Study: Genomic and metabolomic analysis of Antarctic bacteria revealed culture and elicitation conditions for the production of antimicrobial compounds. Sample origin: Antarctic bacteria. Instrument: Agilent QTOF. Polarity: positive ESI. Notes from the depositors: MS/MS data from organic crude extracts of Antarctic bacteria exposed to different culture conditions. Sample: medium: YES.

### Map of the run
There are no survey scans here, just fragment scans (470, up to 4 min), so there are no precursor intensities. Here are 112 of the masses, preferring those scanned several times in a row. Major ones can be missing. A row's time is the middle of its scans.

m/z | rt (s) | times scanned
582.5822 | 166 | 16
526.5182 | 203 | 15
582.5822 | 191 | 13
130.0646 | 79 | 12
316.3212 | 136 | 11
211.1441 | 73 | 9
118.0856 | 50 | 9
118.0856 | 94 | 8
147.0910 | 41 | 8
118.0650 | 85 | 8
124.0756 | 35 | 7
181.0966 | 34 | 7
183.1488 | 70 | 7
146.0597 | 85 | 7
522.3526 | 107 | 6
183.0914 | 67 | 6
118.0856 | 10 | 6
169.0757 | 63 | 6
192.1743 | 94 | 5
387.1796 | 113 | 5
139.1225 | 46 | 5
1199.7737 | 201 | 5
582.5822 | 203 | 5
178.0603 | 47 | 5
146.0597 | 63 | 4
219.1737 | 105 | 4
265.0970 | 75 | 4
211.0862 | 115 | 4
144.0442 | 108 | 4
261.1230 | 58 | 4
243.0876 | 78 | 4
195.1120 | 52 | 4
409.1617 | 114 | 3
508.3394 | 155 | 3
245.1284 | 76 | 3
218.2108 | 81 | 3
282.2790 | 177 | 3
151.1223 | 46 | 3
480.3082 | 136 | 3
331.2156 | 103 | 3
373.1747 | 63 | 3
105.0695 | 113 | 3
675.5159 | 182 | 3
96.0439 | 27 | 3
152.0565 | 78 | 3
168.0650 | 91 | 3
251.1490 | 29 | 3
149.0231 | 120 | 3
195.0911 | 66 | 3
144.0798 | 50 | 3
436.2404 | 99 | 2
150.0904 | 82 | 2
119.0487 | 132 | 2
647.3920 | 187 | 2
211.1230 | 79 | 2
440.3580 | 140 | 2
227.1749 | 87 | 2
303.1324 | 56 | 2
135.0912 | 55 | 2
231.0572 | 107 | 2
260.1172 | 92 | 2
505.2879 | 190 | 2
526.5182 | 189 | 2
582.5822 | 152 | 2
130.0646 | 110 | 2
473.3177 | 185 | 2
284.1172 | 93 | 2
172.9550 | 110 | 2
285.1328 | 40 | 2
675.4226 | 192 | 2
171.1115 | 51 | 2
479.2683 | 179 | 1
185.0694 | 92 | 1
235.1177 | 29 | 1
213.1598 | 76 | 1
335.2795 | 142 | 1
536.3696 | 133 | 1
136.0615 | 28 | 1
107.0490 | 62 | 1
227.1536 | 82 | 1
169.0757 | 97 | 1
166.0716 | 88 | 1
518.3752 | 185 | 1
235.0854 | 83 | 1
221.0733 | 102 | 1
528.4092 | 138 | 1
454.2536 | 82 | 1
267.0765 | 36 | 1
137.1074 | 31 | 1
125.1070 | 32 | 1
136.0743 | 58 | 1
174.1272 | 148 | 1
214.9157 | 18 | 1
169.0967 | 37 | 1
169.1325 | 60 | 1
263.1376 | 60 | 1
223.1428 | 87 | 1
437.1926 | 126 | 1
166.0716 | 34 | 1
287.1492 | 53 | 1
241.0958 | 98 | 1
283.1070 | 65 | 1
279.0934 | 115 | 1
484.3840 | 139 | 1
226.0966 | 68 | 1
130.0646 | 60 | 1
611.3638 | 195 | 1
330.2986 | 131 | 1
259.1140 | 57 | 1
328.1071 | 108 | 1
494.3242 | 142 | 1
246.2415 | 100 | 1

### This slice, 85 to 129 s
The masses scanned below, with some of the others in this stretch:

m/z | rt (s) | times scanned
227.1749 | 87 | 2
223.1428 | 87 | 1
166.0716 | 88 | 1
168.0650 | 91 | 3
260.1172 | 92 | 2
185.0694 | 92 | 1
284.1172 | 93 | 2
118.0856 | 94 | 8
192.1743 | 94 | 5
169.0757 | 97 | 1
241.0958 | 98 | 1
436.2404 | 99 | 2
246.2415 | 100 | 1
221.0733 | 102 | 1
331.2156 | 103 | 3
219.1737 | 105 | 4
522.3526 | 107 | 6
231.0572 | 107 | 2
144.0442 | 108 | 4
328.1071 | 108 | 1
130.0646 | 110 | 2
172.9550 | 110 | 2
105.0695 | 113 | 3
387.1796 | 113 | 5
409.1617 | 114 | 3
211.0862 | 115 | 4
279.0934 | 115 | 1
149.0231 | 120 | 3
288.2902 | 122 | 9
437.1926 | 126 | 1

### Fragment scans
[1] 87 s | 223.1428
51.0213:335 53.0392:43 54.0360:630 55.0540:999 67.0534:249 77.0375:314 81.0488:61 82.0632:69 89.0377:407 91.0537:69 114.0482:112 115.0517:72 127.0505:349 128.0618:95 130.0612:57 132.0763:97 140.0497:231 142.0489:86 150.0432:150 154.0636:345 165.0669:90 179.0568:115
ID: Tentative composition C12H19N2O2+. This scan alone may not settle the call. Estimated probability 0.73.
Peak assignments:
51.0213: C4H3+
53.0392: C4H5+
55.0540: C4H7+
67.0534: C5H7+
77.0375: C6H5+
89.0377: C7H5+
91.0537: C7H7+
127.0505: C5H7N2O2+ (C7H12 lost)
165.0669: C8H9N2O2+ (C4H10 lost)

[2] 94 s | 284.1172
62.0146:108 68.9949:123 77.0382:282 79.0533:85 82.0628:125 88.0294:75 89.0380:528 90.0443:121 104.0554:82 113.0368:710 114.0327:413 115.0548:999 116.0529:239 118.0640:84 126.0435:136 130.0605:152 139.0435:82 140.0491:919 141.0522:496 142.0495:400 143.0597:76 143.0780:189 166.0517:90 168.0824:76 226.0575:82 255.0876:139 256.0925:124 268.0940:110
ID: Likely formula C19H13N3 ([M+H]+, ion C19H14N3+). This scan alone may not settle the call. Estimated probability 0.92.
Chance of each structure for C19H13N3 [M+H]+:
Eudistomin U, c1ccc2c(-c3nccc4c3[nH]c3ccccc34)c[nH]c2c1: 0.10
Marinoquinoline E, c1ccc2c(c1)nc(-c1c[nH]c3ccccc13)c1[nH]ccc12: 0.09
something else: 0.81
Peak assignments:
77.0382: C6H5+
79.0533: C6H7+
89.0380: C7H5+
113.0368: C9H5+
115.0548: C9H7+
118.0640: C8H8N+
140.0491: C10H6N+
143.0597: C9H7N2+

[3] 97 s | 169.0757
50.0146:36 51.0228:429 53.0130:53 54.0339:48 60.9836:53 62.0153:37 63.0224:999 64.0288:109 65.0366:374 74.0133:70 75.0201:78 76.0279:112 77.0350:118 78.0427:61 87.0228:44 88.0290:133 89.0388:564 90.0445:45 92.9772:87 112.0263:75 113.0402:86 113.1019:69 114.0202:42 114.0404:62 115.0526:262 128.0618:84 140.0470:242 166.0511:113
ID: Tentatively Norharman, c1ccc2c(c1)[nH]c1cnccc12 (C11H8N2, [M+H]+). Estimated probability 0.52.
Chance of each structure for C11H8N2 [M+H]+:
Norharman, c1ccc2c(c1)[nH]c1cnccc12: 0.52
C1=Cc2c[nH]c3cccc(c23)C=N1: 0.04
something else: 0.44
Peak assignments:
51.0228: C4H3+
53.0130: C2HN2+
54.0339: C3H4N+
63.0224: C5H3+
89.0388: C7H5+ (C4H4N2 lost)
115.0526: C9H7+ (C2H2N2 lost)

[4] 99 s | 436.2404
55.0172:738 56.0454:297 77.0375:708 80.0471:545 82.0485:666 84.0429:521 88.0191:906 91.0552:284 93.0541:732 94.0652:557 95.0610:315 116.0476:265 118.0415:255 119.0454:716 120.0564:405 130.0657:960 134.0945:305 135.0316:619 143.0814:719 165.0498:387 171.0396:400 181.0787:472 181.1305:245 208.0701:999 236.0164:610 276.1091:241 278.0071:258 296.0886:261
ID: Fragments with one fitting formula: 95.0610 C5H7N2+, 94.0652 C6H8N+, 93.0541 C3H9O3+, 55.0172 C3H3O+. No confident formula. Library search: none.

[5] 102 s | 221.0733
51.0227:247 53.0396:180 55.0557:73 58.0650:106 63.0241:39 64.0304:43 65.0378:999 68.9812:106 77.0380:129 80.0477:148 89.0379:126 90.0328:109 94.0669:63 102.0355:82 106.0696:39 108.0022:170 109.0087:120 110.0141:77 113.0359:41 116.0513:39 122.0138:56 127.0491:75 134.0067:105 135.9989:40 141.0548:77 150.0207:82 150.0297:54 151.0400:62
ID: Candidate ion formulas, none certain: C11H13N2OS+, score 0.81. If right, neutral C11H12N2OS, [M+H]+. Assuming C11H13N2OS+: assigned ions: 134.0067 C7H4NS+, 109.0087 C6H5S+, 102.0355 C4H8NS+, 90.0328 C6H4N+, 89.0379 C7H5+, 80.0477 C5H6N+, 77.0380 C6H5+, 65.0378 C5H5+, 58.0650 C3H8N+, 55.0557 C4H7+, 53.0396 C4H5+, 51.0227 C4H3+. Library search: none.

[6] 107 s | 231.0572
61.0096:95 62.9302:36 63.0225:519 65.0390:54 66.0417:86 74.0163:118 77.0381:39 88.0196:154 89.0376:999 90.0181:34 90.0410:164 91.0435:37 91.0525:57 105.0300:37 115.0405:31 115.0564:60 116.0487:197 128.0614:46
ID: Candidate ion formulas, none certain: C12H11N2OS+, score 0.85. If right, neutral C12H10N2OS, [M+H]+. Assuming C12H11N2OS+: assigned ions: 116.0487 C8H6N+, 91.0525 C7H7+, 89.0376 C7H5+, 88.0196 C3H6NS+, 65.0390 C5H5+, 63.0225 C5H3+, 61.0096 C2H5S+. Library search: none.

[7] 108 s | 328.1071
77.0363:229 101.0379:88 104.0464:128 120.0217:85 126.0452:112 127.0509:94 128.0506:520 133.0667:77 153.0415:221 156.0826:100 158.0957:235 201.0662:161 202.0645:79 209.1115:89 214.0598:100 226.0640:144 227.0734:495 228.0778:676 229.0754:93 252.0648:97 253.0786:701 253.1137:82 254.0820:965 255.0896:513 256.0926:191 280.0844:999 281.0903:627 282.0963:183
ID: Probably not a sample metabolite as such: calcium adduct ion, CaC13H22NO6+. Estimated probability 0.52.

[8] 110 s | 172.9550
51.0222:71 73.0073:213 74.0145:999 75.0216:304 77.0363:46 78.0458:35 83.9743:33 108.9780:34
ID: Reads as inorganic or metal-containing ion. This scan alone may not settle the call. Estimated probability 0.76.

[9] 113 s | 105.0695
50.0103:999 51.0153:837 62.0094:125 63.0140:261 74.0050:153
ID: Composition C8H9+; not identified further. Some main peaks are unassigned, so the spectrum may be mixed.

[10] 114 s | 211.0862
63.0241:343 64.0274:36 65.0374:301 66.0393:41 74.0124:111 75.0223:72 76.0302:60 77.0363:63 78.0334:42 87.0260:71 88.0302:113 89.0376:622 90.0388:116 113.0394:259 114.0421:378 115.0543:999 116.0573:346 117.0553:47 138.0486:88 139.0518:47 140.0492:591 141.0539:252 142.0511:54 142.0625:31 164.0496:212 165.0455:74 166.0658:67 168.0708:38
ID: Likely formula C13H10N2O ([M+H]+, ion C13H11N2O+). Estimated probability 0.87.
Peak assignments:
63.0241: C5H3+
65.0374: C5H5+
78.0334: C5H4N+
89.0376: C7H5+
113.0394: C9H5+ (C4H6N2O lost)
115.0543: C9H7+ (C4H4N2O lost)
140.0492: C10H6N+ (C3H5NO lost)
166.0658: C12H8N+ (CH3NO lost)

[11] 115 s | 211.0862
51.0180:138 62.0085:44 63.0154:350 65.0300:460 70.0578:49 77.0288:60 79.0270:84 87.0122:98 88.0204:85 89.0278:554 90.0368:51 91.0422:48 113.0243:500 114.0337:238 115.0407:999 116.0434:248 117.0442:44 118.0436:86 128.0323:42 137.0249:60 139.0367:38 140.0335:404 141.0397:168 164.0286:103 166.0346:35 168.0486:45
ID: Tentative composition C13H11N2O+. This scan alone may not settle the call. Some main peaks are unassigned, so the spectrum may be mixed.

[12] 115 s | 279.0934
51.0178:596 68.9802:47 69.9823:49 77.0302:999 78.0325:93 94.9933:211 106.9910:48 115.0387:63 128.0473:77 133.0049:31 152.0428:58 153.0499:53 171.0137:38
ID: Tentative composition C8H15N4O7+. This scan alone may not settle the call. Some main peaks are unassigned, so the spectrum may be mixed.

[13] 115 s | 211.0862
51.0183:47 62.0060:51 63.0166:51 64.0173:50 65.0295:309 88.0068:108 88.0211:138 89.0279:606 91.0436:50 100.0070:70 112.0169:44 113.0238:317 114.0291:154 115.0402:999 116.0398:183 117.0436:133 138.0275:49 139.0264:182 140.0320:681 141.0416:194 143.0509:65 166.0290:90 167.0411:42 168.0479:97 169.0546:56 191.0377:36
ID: Tentative composition C13H11N2O+. This scan alone may not settle the call. Some main peaks are unassigned, so the spectrum may be mixed.

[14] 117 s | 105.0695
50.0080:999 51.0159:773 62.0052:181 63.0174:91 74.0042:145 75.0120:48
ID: Composition C8H9+; not identified further. Some main peaks are unassigned, so the spectrum may be mixed.

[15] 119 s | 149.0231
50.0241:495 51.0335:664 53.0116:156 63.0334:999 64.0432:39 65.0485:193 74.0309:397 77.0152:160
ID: Tentative composition C8H5O3+. Some main peaks are unassigned, so the spectrum may be mixed.

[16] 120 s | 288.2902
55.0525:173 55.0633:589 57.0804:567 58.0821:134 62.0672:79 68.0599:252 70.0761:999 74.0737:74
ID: Tentative composition C17H38NO2+. This scan alone may not settle the call. Some main peaks are unassigned, so the spectrum may be mixed.

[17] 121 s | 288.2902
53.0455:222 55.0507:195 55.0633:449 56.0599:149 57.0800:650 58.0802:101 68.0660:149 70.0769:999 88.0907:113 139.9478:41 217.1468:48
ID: Tentative composition C17H38NO2+. This scan alone may not settle the call. Some main peaks are unassigned, so the spectrum may be mixed.

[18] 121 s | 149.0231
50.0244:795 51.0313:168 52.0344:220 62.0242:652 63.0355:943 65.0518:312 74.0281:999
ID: Tentative composition C8H5O3+. Some main peaks are unassigned, so the spectrum may be mixed.

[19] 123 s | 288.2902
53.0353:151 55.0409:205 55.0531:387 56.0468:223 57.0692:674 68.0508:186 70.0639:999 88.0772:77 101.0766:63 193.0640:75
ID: Tentative composition C17H38NO2+. Estimated probability 0.72.
Peak assignments:
55.0531: C4H7+
57.0692: C4H9+

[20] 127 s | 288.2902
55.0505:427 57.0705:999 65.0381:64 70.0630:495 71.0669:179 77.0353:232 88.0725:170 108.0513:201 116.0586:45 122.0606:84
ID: Composition C17H38NO2+; not identified further. This scan alone may not settle the call. Some main peaks are unassigned, so the spectrum may be mixed.

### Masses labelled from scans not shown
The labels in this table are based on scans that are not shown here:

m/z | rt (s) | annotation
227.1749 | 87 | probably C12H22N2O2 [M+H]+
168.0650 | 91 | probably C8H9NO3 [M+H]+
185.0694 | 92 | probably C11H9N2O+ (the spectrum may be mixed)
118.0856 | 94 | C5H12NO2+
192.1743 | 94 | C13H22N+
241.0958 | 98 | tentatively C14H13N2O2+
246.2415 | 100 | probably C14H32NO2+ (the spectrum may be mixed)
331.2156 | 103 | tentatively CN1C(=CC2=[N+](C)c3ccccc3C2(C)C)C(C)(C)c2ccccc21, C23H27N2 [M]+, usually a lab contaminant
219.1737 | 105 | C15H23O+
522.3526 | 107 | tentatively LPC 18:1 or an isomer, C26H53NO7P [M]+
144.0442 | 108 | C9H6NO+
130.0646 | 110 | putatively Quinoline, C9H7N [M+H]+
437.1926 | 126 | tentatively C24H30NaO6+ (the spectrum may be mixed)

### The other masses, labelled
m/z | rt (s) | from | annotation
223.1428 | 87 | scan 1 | tentatively C12H19N2O2+
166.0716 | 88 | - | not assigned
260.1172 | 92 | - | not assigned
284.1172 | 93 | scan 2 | probably C19H13N3 [M+H]+
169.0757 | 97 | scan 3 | tentatively Norharman, C11H8N2 [M+H]+
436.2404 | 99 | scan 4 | not assigned
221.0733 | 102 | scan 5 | not assigned
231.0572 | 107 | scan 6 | not assigned
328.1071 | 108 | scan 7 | probably a calcium adduct ion
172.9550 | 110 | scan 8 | probably an inorganic or metal-containing ion
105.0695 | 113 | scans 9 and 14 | probably C8H9+ (the spectrum may be mixed)
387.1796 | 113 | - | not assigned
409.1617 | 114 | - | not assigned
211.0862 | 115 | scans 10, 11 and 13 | probably C13H10N2O [M+H]+
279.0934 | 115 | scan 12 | tentatively C8H15N4O7+ (the spectrum may be mixed)
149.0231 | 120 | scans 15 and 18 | tentatively C8H5O3+ (the spectrum may be mixed)
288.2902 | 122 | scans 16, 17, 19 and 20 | tentatively C17H38NO2+ (the spectrum may be mixed)